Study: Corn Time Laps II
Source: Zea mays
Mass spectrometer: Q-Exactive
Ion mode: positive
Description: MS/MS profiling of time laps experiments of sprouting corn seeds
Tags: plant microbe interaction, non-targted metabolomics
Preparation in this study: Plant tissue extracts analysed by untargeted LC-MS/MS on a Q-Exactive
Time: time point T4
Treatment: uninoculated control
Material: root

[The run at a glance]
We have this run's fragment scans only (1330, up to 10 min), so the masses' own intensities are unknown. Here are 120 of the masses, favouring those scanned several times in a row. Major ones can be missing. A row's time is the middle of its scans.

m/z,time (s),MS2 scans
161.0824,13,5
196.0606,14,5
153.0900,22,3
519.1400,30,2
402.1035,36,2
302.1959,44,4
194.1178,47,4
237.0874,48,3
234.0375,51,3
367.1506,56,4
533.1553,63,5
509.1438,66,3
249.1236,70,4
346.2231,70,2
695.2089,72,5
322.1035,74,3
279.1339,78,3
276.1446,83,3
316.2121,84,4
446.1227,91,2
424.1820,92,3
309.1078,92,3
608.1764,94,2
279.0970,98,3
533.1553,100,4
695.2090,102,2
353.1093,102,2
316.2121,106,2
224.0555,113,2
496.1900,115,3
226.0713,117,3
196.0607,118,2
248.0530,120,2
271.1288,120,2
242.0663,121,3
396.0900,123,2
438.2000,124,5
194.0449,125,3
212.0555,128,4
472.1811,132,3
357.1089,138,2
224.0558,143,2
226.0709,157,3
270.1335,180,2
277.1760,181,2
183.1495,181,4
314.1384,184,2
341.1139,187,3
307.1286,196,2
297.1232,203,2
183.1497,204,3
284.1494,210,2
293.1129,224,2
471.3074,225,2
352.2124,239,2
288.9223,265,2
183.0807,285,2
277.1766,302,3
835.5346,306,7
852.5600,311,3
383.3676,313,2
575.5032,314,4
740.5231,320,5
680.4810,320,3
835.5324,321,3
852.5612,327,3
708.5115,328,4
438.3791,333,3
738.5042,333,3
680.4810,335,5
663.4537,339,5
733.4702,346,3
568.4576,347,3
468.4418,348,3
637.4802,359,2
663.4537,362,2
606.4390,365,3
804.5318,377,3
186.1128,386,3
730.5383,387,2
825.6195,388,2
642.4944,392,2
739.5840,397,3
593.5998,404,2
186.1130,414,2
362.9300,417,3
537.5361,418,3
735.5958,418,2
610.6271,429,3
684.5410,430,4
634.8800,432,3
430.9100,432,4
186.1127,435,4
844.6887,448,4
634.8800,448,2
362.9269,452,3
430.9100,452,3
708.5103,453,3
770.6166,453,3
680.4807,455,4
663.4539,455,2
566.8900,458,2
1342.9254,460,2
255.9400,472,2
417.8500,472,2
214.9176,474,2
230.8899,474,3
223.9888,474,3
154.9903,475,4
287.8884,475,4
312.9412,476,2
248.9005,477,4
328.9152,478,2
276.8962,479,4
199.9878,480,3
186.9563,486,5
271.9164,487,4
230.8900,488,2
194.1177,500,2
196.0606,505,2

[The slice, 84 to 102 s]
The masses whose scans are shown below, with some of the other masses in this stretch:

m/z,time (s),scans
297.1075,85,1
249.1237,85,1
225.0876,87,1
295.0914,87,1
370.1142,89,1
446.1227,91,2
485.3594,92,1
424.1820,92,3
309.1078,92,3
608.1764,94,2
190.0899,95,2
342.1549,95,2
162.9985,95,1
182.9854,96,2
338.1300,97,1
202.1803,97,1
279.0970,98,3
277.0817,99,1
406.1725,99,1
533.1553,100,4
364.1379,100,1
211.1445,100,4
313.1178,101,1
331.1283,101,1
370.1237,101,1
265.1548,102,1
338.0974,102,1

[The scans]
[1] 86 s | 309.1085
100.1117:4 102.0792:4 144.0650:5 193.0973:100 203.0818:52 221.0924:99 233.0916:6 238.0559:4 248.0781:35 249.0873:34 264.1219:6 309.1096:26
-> Reads as calcium adduct ion (CaC8H21N4O6+). Confidence 0.58.

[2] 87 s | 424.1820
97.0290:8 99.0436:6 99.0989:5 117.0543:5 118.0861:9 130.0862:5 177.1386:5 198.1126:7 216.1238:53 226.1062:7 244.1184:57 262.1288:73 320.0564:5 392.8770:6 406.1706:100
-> Composition C17H30NO11+; not identified further. Confidence 0.99.
Assigned peaks:
  m/z 97.0290 C5H5O2+
  m/z 99.0436 C5H7O2+
  m/z 117.0543 C5H9O3+
  m/z 118.0861 C5H12NO2+
  m/z 130.0862 C6H12NO2+
  m/z 198.1126 C10H16NO3+
  m/z 216.1238 C10H18NO4+
  m/z 244.1184 C11H18NO5+
  m/z 262.1288 C11H20NO6+
  m/z 406.1706 C17H28NO10+

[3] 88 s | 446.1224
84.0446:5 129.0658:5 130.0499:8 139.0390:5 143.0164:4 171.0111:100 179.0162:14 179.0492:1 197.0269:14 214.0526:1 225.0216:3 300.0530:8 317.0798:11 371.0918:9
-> Likely formula C17H23N3O9S ([M+H]+, ion C17H24N3O9S+). Confidence 1.00. Likely class: Carboxylic acids and derivatives.
Assigned peaks:
  m/z 84.0446 C4H6NO+
  m/z 129.0658 C5H9N2O2+
  m/z 130.0499 C5H8NO3+
  m/z 139.0390 C7H7O3+
  m/z 171.0111 C7H7O3S+
  m/z 179.0162 C9H7O2S+
  m/z 197.0269 C9H9O3S+
  m/z 300.0530 C12H14NO6S+
  m/z 317.0798 C12H17N2O6S+
  m/z 371.0918 C15H19N2O7S+
Candidates for C17H23N3O9S [M+H]+, with the chance of each:
  0.07 COc1cc(O)cc(SCC(NC(=O)CCC(N)C(=O)O)C(=O)NCC(=O)O)c1O
  0.04 Cc1c(O)cc(O)c(O)c1SCC(NC(=O)CCC(N)C(=O)O)C(=O)NCC(=O)O (in silico)
  0.04 Cc1cc(O)c(O)c(O)c1SCC(NC(=O)CCC(N)C(=O)O)C(=O)NCC(=O)O (in silico)
  0.03 Cc1c(SCC(NC(=O)CCC(N)C(=O)O)C(=O)NCC(=O)O)cc(O)c(O)c1O (in silico)
  0.82 something else

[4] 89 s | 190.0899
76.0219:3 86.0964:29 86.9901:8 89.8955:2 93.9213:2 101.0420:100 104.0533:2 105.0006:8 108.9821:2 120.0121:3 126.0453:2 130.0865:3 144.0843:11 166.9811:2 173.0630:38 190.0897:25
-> Tentatively 2-(2-methylpropyl)-1,3-thiazolidine-4-carboxylic acid, CC(C)CC1NC(C(=O)O)CS1 (C8H15NO2S, [M+H]+). Confidence 0.66. Likely class: Carboxylic acids and derivatives.
Assigned peaks:
  m/z 86.0964 C5H12N+
  m/z 86.9901 C3H3OS+
  m/z 101.0420 C5H9S+
  m/z 105.0006 C3H5O2S+
  m/z 144.0843 C7H14NS+
  m/z 173.0630 C8H13O2S+
  m/z 190.0897 precursor
Candidates for C8H15NO2S [M+H]+, with the chance of each:
  0.66 2-(2-methylpropyl)-1,3-thiazolidine-4-carboxylic acid, CC(C)CC1NC(C(=O)O)CS1
  0.05 2-butan-2-yl-1,3-thiazolidine-4-carboxylic acid, CCC(C)C1NC(C(=O)O)CS1
  0.29 something else

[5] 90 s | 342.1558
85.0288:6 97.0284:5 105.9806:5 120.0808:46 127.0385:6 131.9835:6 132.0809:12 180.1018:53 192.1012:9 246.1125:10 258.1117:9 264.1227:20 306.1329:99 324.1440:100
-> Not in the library, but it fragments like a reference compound (O=CC(NC(Cc1ccccc1)C(=O)O)C(O)C(O)C(O)CO) offset by +14.0157 = +CH2. That gives C16H23NO7 ([M+H]+). Treat the relationship as a lead only.
Assigned peaks:
  m/z 85.0288 C4H5O2+
  m/z 97.0284 C5H5O2+
  m/z 120.0808 C8H10N+
  m/z 127.0385 C6H7O3+
  m/z 132.0809 C9H10N+
  m/z 180.1018 C10H14NO2+
  m/z 192.1012 C11H14NO2+
  m/z 246.1125 C14H16NO3+
  m/z 258.1117 C15H16NO3+
  m/z 264.1227 C14H18NO4+
  m/z 306.1329 C16H20NO5+
  m/z 324.1440 C16H22NO6+

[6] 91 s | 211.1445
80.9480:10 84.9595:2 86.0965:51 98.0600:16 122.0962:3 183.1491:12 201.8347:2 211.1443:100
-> Tentatively Cyclo(proline-leucine), CC(C)CC1NC(=O)C2CCCN2C1=O or a related isomer (C11H18N2O2, [M+H]+). Confidence 0.53. Likely class: Carboxylic acids and derivatives.
Assigned peaks:
  m/z 86.0965 C5H12N+
  m/z 98.0600 C5H8NO+
  m/z 122.0962 C8H12N+
  m/z 183.1491 C10H19N2O+
  m/z 211.1443 precursor
Candidates for C11H18N2O2 [M+H]+, with the chance of each:
  0.44 Cyclo(proline-leucine), CC(C)CC1NC(=O)C2CCCN2C1=O
  0.56 something else

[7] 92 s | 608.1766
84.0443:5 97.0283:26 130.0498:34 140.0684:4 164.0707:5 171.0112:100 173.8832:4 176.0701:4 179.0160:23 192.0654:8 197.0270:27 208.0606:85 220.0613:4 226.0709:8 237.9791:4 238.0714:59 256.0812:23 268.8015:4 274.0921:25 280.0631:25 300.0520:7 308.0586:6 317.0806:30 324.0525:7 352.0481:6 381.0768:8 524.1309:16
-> Small ions: 130.0498 C5H8NO3+, 97.0283 C5H5O2+, 84.0443 C4H6NO+.

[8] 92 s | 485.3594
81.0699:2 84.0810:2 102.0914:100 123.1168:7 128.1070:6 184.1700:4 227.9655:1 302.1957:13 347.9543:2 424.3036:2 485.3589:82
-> [M+H]+ of C26H48N2O6, probably CC1(C)CC(OC(=O)CCC(=O)OC2CC(C)(C)N(CCO)C(C)(C)C2)CC(C)(C)N1CCO. Confidence 0.72. Likely class: Piperidines.
Assigned peaks:
  m/z 102.0914 C5H12NO+
  m/z 123.1168 C9H15+
  m/z 128.1070 C7H14NO+
  m/z 302.1957 C15H28NO5+ from *OC(=O)CCC(=O)OC1CC(C)(C)N(CCO)C(C)(C)C1
  m/z 485.3589 precursor
Candidates for C26H48N2O6 [M+H]+, with the chance of each:
  0.72 CC1(C)CC(OC(=O)CCC(=O)OC2CC(C)(C)N(CCO)C(C)(C)C2)CC(C)(C)N1CCO
  0.04 CCON1C(C)(C)CC(OC(=O)CCC(=O)OC2CC(C)(C)N(OCC)C(C)(C)C2)CC1(C)C
  0.24 something else

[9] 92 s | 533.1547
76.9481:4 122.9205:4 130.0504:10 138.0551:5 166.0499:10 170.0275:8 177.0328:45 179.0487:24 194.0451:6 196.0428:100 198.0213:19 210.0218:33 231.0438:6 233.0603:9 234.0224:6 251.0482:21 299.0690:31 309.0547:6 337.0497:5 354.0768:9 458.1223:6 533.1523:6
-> Likely formula C20H28N4O11S ([M+H]+, ion C20H29N4O11S+). Confidence 0.79. Likely class: Carboxylic acids and derivatives.
Assigned peaks:
  m/z 130.0504 C5H8NO3+
  m/z 138.0551 C7H8NO2+
  m/z 166.0499 C8H8NO3+
  m/z 170.0275 C7H8NO2S+
  m/z 194.0451 C9H8NO4+
  m/z 196.0428 C9H10NO2S+
  m/z 198.0213 C8H8NO3S+
  m/z 210.0218 C9H8NO3S+
  m/z 233.0603 C16H9O2+
  m/z 234.0224 C11H8NO3S+
  m/z 299.0690 C12H15N2O5S+
  m/z 309.0547 C13H13N2O5S+
  m/z 337.0497 C14H13N2O6S+
  m/z 458.1223 C18H24N3O9S+
  m/z 533.1523 precursor

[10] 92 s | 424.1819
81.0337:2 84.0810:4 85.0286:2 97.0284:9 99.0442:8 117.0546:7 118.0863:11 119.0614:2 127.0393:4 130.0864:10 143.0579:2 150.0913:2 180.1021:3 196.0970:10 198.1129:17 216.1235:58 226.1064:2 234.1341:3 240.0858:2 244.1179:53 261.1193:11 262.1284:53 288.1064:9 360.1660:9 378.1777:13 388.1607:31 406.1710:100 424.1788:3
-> Likely formula C17H29NO11 ([M+H]+, ion C17H30NO11+). Confidence 0.74.
Assigned peaks:
  m/z 97.0284 C5H5O2+
  m/z 99.0442 C5H7O2+
  m/z 117.0546 C5H9O3+
  m/z 118.0863 C5H12NO2+
  m/z 130.0864 C6H12NO2+
  m/z 196.0970 C10H14NO3+
  m/z 198.1129 C10H16NO3+
  m/z 216.1235 C10H18NO4+
  m/z 244.1179 C11H18NO5+
  m/z 262.1284 C11H20NO6+
  m/z 360.1660 C16H26NO8+
  m/z 388.1607 C17H26NO9+
  m/z 406.1710 C17H28NO10+
  m/z 424.1788 precursor

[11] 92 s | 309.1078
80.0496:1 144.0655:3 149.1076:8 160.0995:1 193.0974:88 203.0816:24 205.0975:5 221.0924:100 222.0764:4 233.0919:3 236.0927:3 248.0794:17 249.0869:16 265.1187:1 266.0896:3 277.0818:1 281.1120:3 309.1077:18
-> Reads as calcium adduct ion (CaC8H21N4O6+). Confidence 0.58.

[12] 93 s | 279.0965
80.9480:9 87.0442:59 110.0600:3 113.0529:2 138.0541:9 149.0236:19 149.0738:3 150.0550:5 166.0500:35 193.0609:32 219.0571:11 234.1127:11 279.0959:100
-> Small ions: 110.0600 C6H8NO+, 87.0442 C4H7O2+. Candidate ion formulas, none certain: C13H15N2O5+ 0.25.

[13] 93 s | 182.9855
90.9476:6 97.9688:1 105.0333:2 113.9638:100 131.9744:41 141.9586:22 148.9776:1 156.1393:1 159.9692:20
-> Likely inorganic or metal-containing ion. Confidence 0.80.

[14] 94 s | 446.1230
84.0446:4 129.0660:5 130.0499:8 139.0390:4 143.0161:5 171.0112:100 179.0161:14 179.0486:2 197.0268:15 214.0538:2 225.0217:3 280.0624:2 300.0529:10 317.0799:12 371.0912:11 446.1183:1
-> Likely formula C17H23N3O9S ([M+H]+, ion C17H24N3O9S+). Confidence 1.00. Likely class: Carboxylic acids and derivatives.
Assigned peaks:
  m/z 84.0446 C4H6NO+
  m/z 129.0660 C5H9N2O2+
  m/z 130.0499 C5H8NO3+
  m/z 143.0161 C6H7O2S+
  m/z 171.0112 C7H7O3S+
  m/z 179.0161 C9H7O2S+
  m/z 197.0268 C9H9O3S+
  m/z 300.0529 C12H14NO6S+
  m/z 317.0799 C12H17N2O6S+
  m/z 371.0912 C15H19N2O7S+
  m/z 446.1183 precursor
Candidates for C17H23N3O9S [M+H]+, with the chance of each:
  0.07 COc1cc(O)cc(SCC(NC(=O)CCC(N)C(=O)O)C(=O)NCC(=O)O)c1O
  0.04 Cc1c(O)cc(O)c(O)c1SCC(NC(=O)CCC(N)C(=O)O)C(=O)NCC(=O)O (in silico)
  0.04 Cc1cc(O)c(O)c(O)c1SCC(NC(=O)CCC(N)C(=O)O)C(=O)NCC(=O)O (in silico)
  0.03 Cc1c(SCC(NC(=O)CCC(N)C(=O)O)C(=O)NCC(=O)O)cc(O)c(O)c1O (in silico)
  0.82 something else

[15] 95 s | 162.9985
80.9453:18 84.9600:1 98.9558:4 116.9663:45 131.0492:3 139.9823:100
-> Likely inorganic or metal-containing ion. Confidence 0.80.

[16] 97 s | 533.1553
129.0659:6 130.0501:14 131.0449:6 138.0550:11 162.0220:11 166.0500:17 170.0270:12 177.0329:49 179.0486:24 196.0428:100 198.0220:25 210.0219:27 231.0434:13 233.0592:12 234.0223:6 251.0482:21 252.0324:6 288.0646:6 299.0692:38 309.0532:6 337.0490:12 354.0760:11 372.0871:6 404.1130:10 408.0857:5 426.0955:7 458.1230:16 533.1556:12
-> Likely formula C20H28N4O11S ([M+H]+, ion C20H29N4O11S+). Confidence 0.81. Likely class: Carboxylic acids and derivatives.
Assigned peaks:
  m/z 129.0659 C5H9N2O2+
  m/z 130.0501 C5H8NO3+
  m/z 131.0449 C4H7N2O3+
  m/z 138.0550 C7H8NO2+
  m/z 162.0220 C5H8NO3S+
  m/z 166.0500 C8H8NO3+
  m/z 170.0270 C7H8NO2S+
  m/z 196.0428 C9H10NO2S+
  m/z 198.0220 C8H8NO3S+
  m/z 210.0219 C9H8NO3S+
  m/z 234.0223 C11H8NO3S+
  m/z 252.0324 C11H10NO4S+
  m/z 299.0692 C12H15N2O5S+
  m/z 309.0532 C13H13N2O5S+
  m/z 337.0490 C14H13N2O6S+
  m/z 354.0760 C14H16N3O6S+
  m/z 372.0871 C14H18N3O7S+
  m/z 404.1130 C15H22N3O8S+
  m/z 408.0857 C17H18N3O7S+
  m/z 426.0955 C17H20N3O8S+
  m/z 458.1230 C18H24N3O9S+
  m/z 533.1556 precursor

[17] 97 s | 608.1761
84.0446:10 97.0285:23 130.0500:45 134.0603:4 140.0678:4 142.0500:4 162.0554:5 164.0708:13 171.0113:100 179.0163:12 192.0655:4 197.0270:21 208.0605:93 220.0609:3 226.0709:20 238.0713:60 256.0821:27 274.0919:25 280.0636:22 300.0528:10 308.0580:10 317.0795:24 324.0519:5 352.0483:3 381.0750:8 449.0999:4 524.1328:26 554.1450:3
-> Small ions: 130.0500 C5H8NO3+, 97.0285 C5H5O2+, 84.0446 C4H6NO+.

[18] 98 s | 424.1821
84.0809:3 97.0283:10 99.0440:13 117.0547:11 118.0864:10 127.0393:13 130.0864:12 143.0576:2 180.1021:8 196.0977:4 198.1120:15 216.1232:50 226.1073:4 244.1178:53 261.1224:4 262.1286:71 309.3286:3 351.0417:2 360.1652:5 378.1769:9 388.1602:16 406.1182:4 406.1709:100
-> Composition C17H30NO11+; not identified further. Confidence 0.99.
Assigned peaks:
  m/z 97.0283 C5H5O2+
  m/z 99.0440 C5H7O2+
  m/z 117.0547 C5H9O3+
  m/z 118.0864 C5H12NO2+
  m/z 127.0393 C6H7O3+
  m/z 130.0864 C6H12NO2+
  m/z 180.1021 C10H14NO2+
  m/z 198.1120 C10H16NO3+
  m/z 216.1232 C10H18NO4+
  m/z 226.1073 C11H16NO4+
  m/z 244.1178 C11H18NO5+
  m/z 262.1286 C11H20NO6+
  m/z 360.1652 C16H26NO8+
  m/z 378.1769 C16H28NO9+
  m/z 388.1602 C17H26NO9+
  m/z 406.1709 C17H28NO10+

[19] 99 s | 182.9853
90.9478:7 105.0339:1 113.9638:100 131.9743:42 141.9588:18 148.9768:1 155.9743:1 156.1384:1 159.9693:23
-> Likely inorganic or metal-containing ion. Confidence 0.80.

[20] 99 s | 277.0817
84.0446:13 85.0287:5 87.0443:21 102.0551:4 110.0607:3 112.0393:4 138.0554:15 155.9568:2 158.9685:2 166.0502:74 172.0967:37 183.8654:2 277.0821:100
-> Tentative composition C13H13N2O5+. Another ion of the same compound would help confirm this. Confidence 0.55.
Assigned peaks:
  m/z 84.0446 C4H6NO+
  m/z 85.0287 C4H5O2+
  m/z 87.0443 C4H7O2+
  m/z 102.0551 C4H8NO2+
  m/z 112.0393 C5H6NO2+
  m/z 138.0554 C7H8NO2+
  m/z 166.0502 C8H8NO3+
  m/z 277.0821 precursor

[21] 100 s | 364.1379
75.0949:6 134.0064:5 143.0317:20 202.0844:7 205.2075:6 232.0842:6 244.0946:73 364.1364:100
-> Likely formula C16H23NO7 ([M+Na]+, ion C16H23NNaO7+). Confidence 0.92.
Assigned peaks:
  m/z 134.0064 CH5NNaO5+
  m/z 143.0317 C4H8NaO4+
  m/z 202.0844 C10H13NNaO2+
  m/z 244.0946 C12H15NNaO3+
  m/z 364.1364 precursor

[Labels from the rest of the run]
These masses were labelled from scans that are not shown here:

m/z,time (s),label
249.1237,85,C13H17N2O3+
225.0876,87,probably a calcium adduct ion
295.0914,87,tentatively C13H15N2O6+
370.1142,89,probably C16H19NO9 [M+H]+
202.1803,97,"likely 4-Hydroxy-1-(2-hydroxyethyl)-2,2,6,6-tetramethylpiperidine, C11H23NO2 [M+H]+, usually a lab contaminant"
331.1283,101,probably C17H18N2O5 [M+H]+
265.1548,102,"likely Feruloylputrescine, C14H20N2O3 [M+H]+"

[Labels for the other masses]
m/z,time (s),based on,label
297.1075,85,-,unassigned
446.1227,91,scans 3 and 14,probably C17H23N3O9S [M+H]+
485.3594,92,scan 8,"likely CC1(C)CC(OC(=O)CCC(=O)OC2CC(C)(C)N(CCO)C(C)(C)C2)CC(C)(C)N1CCO, C26H48N2O6 [M+H]+, usually a lab contaminant"
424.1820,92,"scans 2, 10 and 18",probably C17H29NO11 [M+H]+
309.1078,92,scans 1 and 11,probably a calcium adduct ion
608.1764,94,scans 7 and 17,unassigned
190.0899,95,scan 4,"tentatively 2-(2-methylpropyl)-1,3-thiazolidine-4-carboxylic acid, C8H15NO2S [M+H]+"
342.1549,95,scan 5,probably C16H23NO7 [M+H]+
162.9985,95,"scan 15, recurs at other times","probably an inorganic or metal-containing ion (perhaps background, or a peak's tail)"
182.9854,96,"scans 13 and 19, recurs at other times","probably an inorganic or metal-containing ion (perhaps background, or a peak's tail)"
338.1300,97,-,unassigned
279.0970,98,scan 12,unassigned
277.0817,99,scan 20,tentatively C13H13N2O5+
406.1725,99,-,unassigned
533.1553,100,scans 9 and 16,probably C20H28N4O11S [M+H]+
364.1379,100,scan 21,probably C16H23NO7 [M+Na]+
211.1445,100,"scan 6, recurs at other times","tentatively Cyclo(proline-leucine) or an isomer, C11H18N2O2 [M+H]+ (perhaps background, or a peak's tail)"
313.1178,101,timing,probably [M+H-H2O]+ of the molecule that gives 331.1283 (C17H18N2O5)
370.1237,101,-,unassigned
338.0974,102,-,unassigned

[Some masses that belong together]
- At 101 s, 2 masses probably come from one molecule, C17H18N2O5: 331.1283 [M+H]+ and 313.1178 [M+H-H2O]+.